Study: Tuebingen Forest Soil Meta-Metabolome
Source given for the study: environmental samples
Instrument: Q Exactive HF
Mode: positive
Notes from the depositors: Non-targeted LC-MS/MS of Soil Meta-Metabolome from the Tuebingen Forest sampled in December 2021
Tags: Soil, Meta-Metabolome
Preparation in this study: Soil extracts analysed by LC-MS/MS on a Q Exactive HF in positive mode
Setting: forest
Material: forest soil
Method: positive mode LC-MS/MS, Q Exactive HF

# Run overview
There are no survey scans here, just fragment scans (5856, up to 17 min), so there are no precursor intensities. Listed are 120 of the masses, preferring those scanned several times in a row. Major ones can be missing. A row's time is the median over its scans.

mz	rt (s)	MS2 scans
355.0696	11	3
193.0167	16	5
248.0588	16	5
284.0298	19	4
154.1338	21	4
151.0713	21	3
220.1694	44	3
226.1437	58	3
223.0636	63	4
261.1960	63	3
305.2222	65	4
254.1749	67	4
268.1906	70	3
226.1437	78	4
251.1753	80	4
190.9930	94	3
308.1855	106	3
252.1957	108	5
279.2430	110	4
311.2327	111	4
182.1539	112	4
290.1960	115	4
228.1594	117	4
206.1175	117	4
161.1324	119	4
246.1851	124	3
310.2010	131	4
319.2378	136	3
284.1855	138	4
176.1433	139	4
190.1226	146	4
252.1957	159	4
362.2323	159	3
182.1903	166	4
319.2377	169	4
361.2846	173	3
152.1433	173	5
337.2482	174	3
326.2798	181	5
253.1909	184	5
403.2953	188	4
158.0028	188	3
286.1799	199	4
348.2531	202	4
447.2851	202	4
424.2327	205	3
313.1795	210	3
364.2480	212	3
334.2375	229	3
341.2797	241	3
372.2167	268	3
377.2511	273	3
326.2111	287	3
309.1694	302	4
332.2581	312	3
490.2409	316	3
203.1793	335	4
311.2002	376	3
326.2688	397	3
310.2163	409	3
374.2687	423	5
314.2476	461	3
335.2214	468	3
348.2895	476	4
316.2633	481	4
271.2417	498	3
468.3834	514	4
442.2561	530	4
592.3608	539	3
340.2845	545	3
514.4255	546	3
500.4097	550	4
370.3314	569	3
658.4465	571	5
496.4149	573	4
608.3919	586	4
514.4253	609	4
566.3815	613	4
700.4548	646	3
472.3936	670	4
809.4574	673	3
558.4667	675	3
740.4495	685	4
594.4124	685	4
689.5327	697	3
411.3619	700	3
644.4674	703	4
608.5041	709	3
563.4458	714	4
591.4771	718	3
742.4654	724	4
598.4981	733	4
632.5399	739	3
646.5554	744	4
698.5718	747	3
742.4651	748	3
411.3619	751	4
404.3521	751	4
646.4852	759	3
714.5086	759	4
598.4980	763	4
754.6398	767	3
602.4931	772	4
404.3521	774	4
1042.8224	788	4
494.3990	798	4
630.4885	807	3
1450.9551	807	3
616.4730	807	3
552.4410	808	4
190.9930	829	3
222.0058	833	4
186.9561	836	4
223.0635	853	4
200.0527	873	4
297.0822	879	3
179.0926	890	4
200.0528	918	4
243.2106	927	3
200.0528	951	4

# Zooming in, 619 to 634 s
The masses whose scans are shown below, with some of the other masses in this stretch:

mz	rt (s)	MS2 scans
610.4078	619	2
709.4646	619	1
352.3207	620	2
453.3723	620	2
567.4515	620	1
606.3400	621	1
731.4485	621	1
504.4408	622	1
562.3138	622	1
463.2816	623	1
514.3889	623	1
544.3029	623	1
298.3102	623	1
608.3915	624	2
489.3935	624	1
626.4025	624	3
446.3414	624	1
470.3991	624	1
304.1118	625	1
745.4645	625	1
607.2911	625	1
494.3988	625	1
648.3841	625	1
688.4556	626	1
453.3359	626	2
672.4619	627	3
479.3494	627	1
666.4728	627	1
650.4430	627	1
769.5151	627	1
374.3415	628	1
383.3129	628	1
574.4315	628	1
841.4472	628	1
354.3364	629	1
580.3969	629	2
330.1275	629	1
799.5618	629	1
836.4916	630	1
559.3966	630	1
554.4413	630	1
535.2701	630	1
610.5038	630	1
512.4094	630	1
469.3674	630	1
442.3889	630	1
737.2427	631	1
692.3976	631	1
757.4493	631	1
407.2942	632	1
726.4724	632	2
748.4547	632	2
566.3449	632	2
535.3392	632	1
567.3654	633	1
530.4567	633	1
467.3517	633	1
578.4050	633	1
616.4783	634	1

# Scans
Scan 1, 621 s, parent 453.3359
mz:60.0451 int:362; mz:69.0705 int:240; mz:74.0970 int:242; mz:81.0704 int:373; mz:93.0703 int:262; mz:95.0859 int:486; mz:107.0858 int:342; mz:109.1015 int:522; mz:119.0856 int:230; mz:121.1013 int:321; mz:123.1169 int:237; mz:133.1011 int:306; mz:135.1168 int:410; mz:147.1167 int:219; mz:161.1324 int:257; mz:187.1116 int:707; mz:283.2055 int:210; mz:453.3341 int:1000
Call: Composition C30H45O3+; not identified further. Confidence 1.00. Likely class: Prenol lipids.
Assigned peaks: 453.3341 precursor; 283.2055 C20H27O+; 187.1116 C13H15O+; 119.0856 C9H11+; 109.1015 C8H13+; 107.0858 C8H11+; 95.0859 C7H11+; 93.0703 C7H9+; 81.0704 C6H9+; 69.0705 C5H9+

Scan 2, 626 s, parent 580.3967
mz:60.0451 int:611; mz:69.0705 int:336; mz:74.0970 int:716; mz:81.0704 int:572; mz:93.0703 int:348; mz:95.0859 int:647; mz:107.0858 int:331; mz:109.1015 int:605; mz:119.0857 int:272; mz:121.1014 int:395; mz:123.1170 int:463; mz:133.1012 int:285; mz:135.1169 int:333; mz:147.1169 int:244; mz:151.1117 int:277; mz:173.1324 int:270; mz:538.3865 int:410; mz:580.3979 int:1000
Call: Ion formula probably C34H55NNaO5+. This ion alone may not settle the call. Confidence 0.79.
Assigned peaks: 580.3979 precursor; 538.3865 C32H53NNaO4+ (loss of C2H2O); 151.1117 C10H15O+; 119.0857 C9H11+; 109.1015 C8H13+; 107.0858 C8H11+; 95.0859 C7H11+; 93.0703 C7H9+; 81.0704 C6H9+; 74.0970 C4H12N+; 69.0705 C5H9+; 60.0451 C2H6NO+

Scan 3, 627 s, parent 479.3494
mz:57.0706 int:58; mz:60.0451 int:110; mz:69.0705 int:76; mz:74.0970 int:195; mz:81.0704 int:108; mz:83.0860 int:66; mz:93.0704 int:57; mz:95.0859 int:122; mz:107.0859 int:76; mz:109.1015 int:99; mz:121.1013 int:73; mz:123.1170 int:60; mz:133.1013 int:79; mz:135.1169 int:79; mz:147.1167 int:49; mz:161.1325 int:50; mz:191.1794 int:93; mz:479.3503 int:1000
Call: Composition C30H48NaO3+; not identified further. This ion alone may not settle the call. Confidence 0.91.
Assigned peaks: 479.3503 precursor; 191.1794 C14H23+; 109.1015 C8H13+; 107.0859 C8H11+; 95.0859 C7H11+; 93.0704 C7H9+; 83.0860 C6H11+; 81.0704 C6H9+; 69.0705 C5H9+; 57.0706 C4H9+

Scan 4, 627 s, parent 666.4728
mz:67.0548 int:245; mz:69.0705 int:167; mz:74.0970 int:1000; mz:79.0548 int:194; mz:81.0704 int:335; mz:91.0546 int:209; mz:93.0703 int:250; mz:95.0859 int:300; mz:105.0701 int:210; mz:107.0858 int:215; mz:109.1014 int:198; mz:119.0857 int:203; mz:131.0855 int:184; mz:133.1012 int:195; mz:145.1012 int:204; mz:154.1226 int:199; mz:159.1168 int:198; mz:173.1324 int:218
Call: Ion formula probably C41H64NO6+. Confidence 0.58.
Assigned peaks: 154.1226 C9H16NO+; 119.0857 C9H11+; 109.1014 C8H13+; 107.0858 C8H11+; 105.0701 C8H9+; 95.0859 C7H11+; 93.0703 C7H9+; 91.0546 C7H7+; 81.0704 C6H9+; 79.0548 C6H7+; 74.0970 C4H12N+; 69.0705 C5H9+; 67.0548 C5H7+

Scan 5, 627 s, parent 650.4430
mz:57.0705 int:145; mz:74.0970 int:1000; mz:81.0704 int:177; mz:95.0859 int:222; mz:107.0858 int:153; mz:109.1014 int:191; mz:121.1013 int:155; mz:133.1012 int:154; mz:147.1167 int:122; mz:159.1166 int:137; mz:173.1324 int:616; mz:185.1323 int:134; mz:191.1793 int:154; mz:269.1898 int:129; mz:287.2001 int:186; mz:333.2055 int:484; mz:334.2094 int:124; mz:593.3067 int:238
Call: Small ions: 109.1014 C8H13+, 107.0858 C8H11+, 95.0859 C7H11+, 81.0704 C6H9+, 74.0970 C4H12N+. Candidate ion formulas, none certain: C40H60NO6+, score 0.12.

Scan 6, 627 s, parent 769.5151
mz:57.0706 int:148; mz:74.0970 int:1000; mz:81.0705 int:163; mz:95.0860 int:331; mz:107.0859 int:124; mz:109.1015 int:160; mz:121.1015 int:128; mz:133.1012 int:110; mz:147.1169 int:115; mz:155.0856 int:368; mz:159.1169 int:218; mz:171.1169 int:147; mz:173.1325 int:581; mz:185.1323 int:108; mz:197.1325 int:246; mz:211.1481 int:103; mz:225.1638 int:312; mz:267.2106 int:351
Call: Small ions: 155.0856 C12H11+, 109.1015 C8H13+, 107.0859 C8H11+, 95.0860 C7H11+.

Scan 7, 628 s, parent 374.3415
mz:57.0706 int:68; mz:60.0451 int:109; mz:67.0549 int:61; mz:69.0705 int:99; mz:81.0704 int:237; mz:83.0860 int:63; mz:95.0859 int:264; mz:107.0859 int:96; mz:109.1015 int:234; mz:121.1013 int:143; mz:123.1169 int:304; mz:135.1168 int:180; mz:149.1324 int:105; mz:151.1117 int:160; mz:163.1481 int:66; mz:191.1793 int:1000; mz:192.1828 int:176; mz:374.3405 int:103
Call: Composition C25H44NO+; not identified further. Confidence 0.91.
Assigned peaks: 374.3405 precursor; 191.1793 C14H23+; 163.1481 C12H19+; 151.1117 C10H15O+; 109.1015 C8H13+; 107.0859 C8H11+; 95.0859 C7H11+; 83.0860 C6H11+; 81.0704 C6H9+; 69.0705 C5H9+; 67.0549 C5H7+; 60.0451 C2H6NO+; 57.0706 C4H9+

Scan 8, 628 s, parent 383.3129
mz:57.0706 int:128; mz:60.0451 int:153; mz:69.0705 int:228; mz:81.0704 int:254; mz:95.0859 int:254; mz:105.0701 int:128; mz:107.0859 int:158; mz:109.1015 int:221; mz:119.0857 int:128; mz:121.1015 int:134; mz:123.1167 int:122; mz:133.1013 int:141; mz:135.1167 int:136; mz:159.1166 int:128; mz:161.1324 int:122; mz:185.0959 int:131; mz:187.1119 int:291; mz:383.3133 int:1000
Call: C21H44NaO4+; most likely C21H44O4 as [M+Na]+. No structure assigned. Confidence 0.88. Likely class: Organooxygen compounds. This ion alone may not settle the call.
Assigned peaks: 383.3133 precursor; 119.0857 C9H11+; 109.1015 C8H13+; 107.0859 C8H11+; 105.0701 C8H9+; 95.0859 C7H11+; 81.0704 C6H9+; 69.0705 C5H9+; 57.0706 C4H9+

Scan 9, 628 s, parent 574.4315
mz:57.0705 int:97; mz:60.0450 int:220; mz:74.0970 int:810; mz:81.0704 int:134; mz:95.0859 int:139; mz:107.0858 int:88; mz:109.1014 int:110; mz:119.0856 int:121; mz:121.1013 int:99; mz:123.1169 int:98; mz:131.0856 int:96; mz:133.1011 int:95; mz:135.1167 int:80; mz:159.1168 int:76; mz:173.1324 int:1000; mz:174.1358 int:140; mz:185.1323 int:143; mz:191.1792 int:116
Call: Ion formula probably C31H60NO8+. This spectrum alone may not be enough to confirm it. Confidence 0.65.
Assigned peaks: 191.1792 C14H23+; 119.0856 C9H11+; 109.1014 C8H13+; 107.0858 C8H11+; 95.0859 C7H11+; 81.0704 C6H9+; 57.0705 C4H9+

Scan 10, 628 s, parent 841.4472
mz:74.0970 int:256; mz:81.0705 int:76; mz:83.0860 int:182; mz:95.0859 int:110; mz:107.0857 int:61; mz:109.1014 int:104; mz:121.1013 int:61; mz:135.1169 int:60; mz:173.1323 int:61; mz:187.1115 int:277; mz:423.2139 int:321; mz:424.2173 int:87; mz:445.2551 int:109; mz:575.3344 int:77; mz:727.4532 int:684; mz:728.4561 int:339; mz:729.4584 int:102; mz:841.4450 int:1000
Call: Small ions: 109.1014 C8H13+, 107.0857 C8H11+, 95.0859 C7H11+, 83.0860 C6H11+, 74.0970 C4H12N+.

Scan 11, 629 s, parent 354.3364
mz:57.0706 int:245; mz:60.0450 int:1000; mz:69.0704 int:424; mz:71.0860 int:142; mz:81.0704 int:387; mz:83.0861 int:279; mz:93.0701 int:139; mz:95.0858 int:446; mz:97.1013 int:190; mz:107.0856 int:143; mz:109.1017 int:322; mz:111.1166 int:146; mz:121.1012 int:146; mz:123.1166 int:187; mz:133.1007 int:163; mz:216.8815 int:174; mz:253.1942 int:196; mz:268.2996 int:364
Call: C22H44NO2+; most likely C22H43NO2 as [M+H]+. No structure assigned. Confidence 0.79.
Assigned peaks: 268.2996 C18H38N+ (loss of C4H6O2); 111.1166 C8H15+; 109.1017 C8H13+; 107.0856 C8H11+; 97.1013 C7H13+; 95.0858 C7H11+; 93.0701 C7H9+; 83.0861 C6H11+; 81.0704 C6H9+; 71.0860 C5H11+; 69.0704 C5H9+; 60.0450 C2H6NO+; 57.0706 C4H9+

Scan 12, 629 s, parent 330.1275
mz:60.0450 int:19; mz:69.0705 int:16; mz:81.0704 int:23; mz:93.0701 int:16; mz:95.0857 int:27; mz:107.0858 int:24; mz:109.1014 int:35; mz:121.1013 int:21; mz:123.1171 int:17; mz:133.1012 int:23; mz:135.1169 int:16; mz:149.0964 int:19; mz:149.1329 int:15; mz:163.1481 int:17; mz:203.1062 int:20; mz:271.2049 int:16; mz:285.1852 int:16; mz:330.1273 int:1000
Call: Small ions: 149.0964 C10H13O+, 109.1014 C8H13+, 107.0858 C8H11+, 95.0857 C7H11+, 93.0701 C7H9+, 81.0704 C6H9+.

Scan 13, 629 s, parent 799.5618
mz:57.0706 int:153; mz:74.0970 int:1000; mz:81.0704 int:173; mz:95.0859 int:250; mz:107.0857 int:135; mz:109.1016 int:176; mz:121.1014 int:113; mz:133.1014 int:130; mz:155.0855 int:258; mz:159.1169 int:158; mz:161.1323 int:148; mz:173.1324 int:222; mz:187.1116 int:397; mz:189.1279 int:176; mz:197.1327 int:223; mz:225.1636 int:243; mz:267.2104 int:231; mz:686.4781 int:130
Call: Small ions: 155.0855 C12H11+, 109.1016 C8H13+, 107.0857 C8H11+, 95.0859 C7H11+, 81.0704 C6H9+.

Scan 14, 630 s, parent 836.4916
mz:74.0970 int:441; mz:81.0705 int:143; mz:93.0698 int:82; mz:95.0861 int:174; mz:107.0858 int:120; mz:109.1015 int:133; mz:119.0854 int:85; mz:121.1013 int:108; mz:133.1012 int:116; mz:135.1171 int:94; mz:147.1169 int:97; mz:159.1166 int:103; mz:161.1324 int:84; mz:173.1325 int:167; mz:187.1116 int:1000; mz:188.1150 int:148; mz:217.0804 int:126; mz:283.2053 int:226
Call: Small ions: 119.0854 C9H11+, 109.1015 C8H13+, 107.0858 C8H11+, 93.0698 C7H9+, 74.0970 C4H12N+.

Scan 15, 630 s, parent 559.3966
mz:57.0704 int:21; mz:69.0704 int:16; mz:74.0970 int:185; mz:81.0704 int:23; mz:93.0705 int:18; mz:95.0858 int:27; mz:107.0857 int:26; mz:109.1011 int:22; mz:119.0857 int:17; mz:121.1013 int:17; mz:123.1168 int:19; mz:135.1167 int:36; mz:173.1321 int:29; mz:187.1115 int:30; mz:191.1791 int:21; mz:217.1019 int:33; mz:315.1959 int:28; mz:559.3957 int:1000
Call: Ion formula probably C29H60KO7+. This ion alone may not settle the call. Confidence 0.65.
Assigned peaks: 559.3957 precursor; 191.1791 C14H23+; 187.1115 C13H15O+; 119.0857 C9H11+; 109.1011 C8H13+; 107.0857 C8H11+; 95.0858 C7H11+; 93.0705 C7H9+; 81.0704 C6H9+; 69.0704 C5H9+; 57.0704 C4H9+

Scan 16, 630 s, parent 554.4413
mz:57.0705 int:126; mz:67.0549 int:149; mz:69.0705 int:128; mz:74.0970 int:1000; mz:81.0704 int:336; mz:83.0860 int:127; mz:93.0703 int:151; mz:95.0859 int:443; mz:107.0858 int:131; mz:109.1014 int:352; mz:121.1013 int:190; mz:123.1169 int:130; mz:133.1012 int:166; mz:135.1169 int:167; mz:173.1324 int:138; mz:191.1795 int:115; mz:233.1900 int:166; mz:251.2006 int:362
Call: Ion formula probably C32H60NO6+. Confidence 0.89.
Assigned peaks: 251.2006 C16H27O2+; 233.1900 C16H25O+; 191.1795 C14H23+; 109.1014 C8H13+; 107.0858 C8H11+; 95.0859 C7H11+; 93.0703 C7H9+; 83.0860 C6H11+; 81.0704 C6H9+; 74.0970 C4H12N+; 69.0705 C5H9+; 67.0549 C5H7+; 57.0705 C4H9+

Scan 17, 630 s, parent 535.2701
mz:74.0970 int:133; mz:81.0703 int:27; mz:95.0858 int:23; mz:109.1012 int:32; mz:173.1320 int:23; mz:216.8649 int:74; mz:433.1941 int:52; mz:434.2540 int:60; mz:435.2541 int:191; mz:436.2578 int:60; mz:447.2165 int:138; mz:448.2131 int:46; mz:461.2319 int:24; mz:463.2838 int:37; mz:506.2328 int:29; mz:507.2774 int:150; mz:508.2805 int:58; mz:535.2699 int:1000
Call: Small ions: 109.1012 C8H13+, 95.0858 C7H11+, 81.0703 C6H9+.

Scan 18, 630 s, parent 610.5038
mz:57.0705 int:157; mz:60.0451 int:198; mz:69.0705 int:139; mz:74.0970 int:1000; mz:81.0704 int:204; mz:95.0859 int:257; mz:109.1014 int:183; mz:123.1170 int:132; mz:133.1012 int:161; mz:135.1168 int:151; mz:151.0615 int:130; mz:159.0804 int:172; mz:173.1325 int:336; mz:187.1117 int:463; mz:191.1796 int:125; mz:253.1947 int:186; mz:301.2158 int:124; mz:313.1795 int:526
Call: Small ions: 151.0615 C6H7N4O+, 109.1014 C8H13+, 95.0859 C7H11+.

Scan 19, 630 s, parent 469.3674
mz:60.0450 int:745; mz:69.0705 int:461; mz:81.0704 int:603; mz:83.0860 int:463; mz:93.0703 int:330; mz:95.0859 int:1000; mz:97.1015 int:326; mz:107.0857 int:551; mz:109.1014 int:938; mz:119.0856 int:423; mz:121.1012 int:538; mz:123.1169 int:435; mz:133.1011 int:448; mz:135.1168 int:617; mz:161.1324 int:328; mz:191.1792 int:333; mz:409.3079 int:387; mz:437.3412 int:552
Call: C31H49O3+; most likely C31H48O3 as [M+H]+. No structure assigned. Confidence 0.84.
Assigned peaks: 437.3412 C30H45O2+ (loss of CH4O); 191.1792 C14H23+; 119.0856 C9H11+; 109.1014 C8H13+; 107.0857 C8H11+; 97.1015 C7H13+; 95.0859 C7H11+; 93.0703 C7H9+; 83.0860 C6H11+; 81.0704 C6H9+; 69.0705 C5H9+

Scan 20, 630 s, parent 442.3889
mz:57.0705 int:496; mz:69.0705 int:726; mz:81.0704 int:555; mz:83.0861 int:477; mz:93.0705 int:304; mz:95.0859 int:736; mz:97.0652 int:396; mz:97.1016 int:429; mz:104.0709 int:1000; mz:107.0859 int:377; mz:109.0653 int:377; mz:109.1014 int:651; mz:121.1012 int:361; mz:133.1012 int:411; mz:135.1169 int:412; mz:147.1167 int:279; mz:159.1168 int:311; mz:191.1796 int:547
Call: Ion formula probably C26H52NO4+. This ion alone may not settle the call. Confidence 0.63.
Assigned peaks: 191.1796 C14H23+; 109.1014 C8H13+; 109.0653 C7H9O+; 107.0859 C8H11+; 104.0709 C4H10NO2+; 97.1016 C7H13+; 97.0652 C6H9O+; 95.0859 C7H11+; 93.0705 C7H9+; 83.0861 C6H11+; 81.0704 C6H9+; 69.0705 C5H9+; 57.0705 C4H9+

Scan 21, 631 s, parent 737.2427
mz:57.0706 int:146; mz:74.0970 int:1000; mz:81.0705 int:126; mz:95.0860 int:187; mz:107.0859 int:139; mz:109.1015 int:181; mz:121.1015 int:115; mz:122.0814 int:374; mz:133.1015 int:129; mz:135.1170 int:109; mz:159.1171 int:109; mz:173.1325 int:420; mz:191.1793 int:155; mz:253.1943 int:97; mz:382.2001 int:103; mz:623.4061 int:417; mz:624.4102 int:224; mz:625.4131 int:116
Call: Small ions: 122.0814 C4H12NO3+, 109.1015 C8H13+, 107.0859 C8H11+, 95.0860 C7H11+.

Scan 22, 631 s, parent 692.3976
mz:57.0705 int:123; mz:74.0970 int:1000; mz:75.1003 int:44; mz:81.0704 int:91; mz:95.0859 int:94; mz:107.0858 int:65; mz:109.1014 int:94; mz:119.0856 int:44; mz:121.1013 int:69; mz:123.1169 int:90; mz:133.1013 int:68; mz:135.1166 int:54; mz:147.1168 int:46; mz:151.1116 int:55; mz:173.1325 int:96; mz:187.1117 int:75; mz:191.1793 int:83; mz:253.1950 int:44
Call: Small ions: 151.1116 C10H15O+, 109.1014 C8H13+, 107.0858 C8H11+, 95.0859 C7H11+, 81.0704 C6H9+, 74.0970 C4H12N+.

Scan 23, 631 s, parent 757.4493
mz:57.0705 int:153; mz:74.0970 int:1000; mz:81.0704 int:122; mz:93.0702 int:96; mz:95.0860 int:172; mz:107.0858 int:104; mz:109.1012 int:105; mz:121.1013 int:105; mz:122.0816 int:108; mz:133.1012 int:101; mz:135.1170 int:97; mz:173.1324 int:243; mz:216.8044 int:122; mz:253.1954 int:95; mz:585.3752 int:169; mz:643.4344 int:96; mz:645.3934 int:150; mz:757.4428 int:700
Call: Small ions: 122.0816 C4H12NO3+, 109.1012 C8H13+, 107.0858 C8H11+, 95.0860 C7H11+, 93.0702 C7H9+, 81.0704 C6H9+, 74.0970 C4H12N+.

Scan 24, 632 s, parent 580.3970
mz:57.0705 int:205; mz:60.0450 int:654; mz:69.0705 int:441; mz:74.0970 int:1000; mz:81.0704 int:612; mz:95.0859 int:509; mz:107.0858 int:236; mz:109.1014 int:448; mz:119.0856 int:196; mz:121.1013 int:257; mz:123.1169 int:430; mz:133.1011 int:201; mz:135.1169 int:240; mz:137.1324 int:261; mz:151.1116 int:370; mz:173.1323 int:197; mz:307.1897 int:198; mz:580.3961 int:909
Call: Ion formula probably C34H55NNaO5+. This ion alone may not settle the call. Confidence 0.83.
Assigned peaks: 580.3961 precursor; 307.1897 C18H27O4+; 151.1116 C10H15O+; 137.1324 C10H17+; 119.0856 C9H11+; 109.1014 C8H13+; 107.0858 C8H11+; 95.0859 C7H11+; 81.0704 C6H9+; 74.0970 C4H12N+; 69.0705 C5H9+; 60.0450 C2H6NO+; 57.0705 C4H9+

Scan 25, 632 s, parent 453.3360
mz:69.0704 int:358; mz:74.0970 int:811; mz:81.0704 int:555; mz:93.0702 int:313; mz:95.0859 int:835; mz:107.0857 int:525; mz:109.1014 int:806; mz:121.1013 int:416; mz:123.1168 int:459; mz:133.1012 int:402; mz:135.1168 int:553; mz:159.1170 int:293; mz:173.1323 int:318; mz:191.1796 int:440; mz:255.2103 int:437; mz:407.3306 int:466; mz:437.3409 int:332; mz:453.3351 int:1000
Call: Composition C30H45O3+; not identified further. Confidence 1.00. Likely class: Prenol lipids.
Assigned peaks: 453.3351 precursor; 407.3306 C29H43O+ (loss of CH2O2); 255.2103 C19H27+; 191.1796 C14H23+; 109.1014 C8H13+; 107.0857 C8H11+; 95.0859 C7H11+; 93.0702 C7H9+; 81.0704 C6H9+; 69.0704 C5H9+

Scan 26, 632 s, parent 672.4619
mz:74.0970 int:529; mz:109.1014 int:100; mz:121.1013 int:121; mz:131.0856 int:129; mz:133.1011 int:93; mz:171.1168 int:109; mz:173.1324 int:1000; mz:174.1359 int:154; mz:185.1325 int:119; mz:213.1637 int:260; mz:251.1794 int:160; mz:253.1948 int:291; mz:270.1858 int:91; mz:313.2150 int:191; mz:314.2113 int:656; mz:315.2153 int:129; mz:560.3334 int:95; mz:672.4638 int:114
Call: Small ions: 109.1014 C8H13+.

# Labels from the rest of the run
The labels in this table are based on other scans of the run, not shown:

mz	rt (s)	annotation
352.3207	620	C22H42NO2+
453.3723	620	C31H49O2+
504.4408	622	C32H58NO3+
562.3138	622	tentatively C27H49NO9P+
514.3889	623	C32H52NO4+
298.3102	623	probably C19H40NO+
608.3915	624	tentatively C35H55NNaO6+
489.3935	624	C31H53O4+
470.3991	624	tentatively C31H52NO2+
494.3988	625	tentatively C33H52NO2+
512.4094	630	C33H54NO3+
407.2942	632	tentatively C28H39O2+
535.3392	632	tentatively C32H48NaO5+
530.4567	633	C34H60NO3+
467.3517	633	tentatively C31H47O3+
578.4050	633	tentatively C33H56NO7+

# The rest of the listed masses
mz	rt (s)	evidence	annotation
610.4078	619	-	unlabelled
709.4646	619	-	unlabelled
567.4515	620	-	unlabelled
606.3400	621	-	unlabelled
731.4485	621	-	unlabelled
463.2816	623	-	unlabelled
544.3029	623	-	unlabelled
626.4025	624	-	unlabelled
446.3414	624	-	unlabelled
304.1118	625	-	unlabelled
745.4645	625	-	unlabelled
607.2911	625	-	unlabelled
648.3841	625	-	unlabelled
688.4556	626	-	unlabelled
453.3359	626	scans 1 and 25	C30H45O3+
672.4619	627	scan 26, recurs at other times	unlabelled (perhaps background, or a peak's tail)
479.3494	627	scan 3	probably C30H48NaO3+
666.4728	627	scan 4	tentatively C41H64NO6+
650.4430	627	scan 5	unlabelled
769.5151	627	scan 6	unlabelled
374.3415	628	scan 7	C25H44NO+
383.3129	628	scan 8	probably C21H44O4 [M+Na]+
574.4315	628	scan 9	tentatively C31H60NO8+
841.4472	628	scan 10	unlabelled
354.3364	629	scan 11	probably C22H43NO2 [M+H]+
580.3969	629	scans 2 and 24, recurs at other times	tentatively C34H55NNaO5+ (perhaps background, or a peak's tail)
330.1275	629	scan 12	unlabelled
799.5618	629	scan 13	unlabelled
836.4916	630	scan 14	unlabelled
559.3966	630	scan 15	tentatively C29H60KO7+
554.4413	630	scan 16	tentatively C32H60NO6+
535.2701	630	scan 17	unlabelled
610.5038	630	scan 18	unlabelled
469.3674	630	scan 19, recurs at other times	probably C31H48O3 [M+H]+ (perhaps background, or a peak's tail)
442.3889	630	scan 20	tentatively C26H52NO4+
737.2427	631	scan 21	unlabelled
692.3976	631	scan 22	unlabelled
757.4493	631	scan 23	unlabelled
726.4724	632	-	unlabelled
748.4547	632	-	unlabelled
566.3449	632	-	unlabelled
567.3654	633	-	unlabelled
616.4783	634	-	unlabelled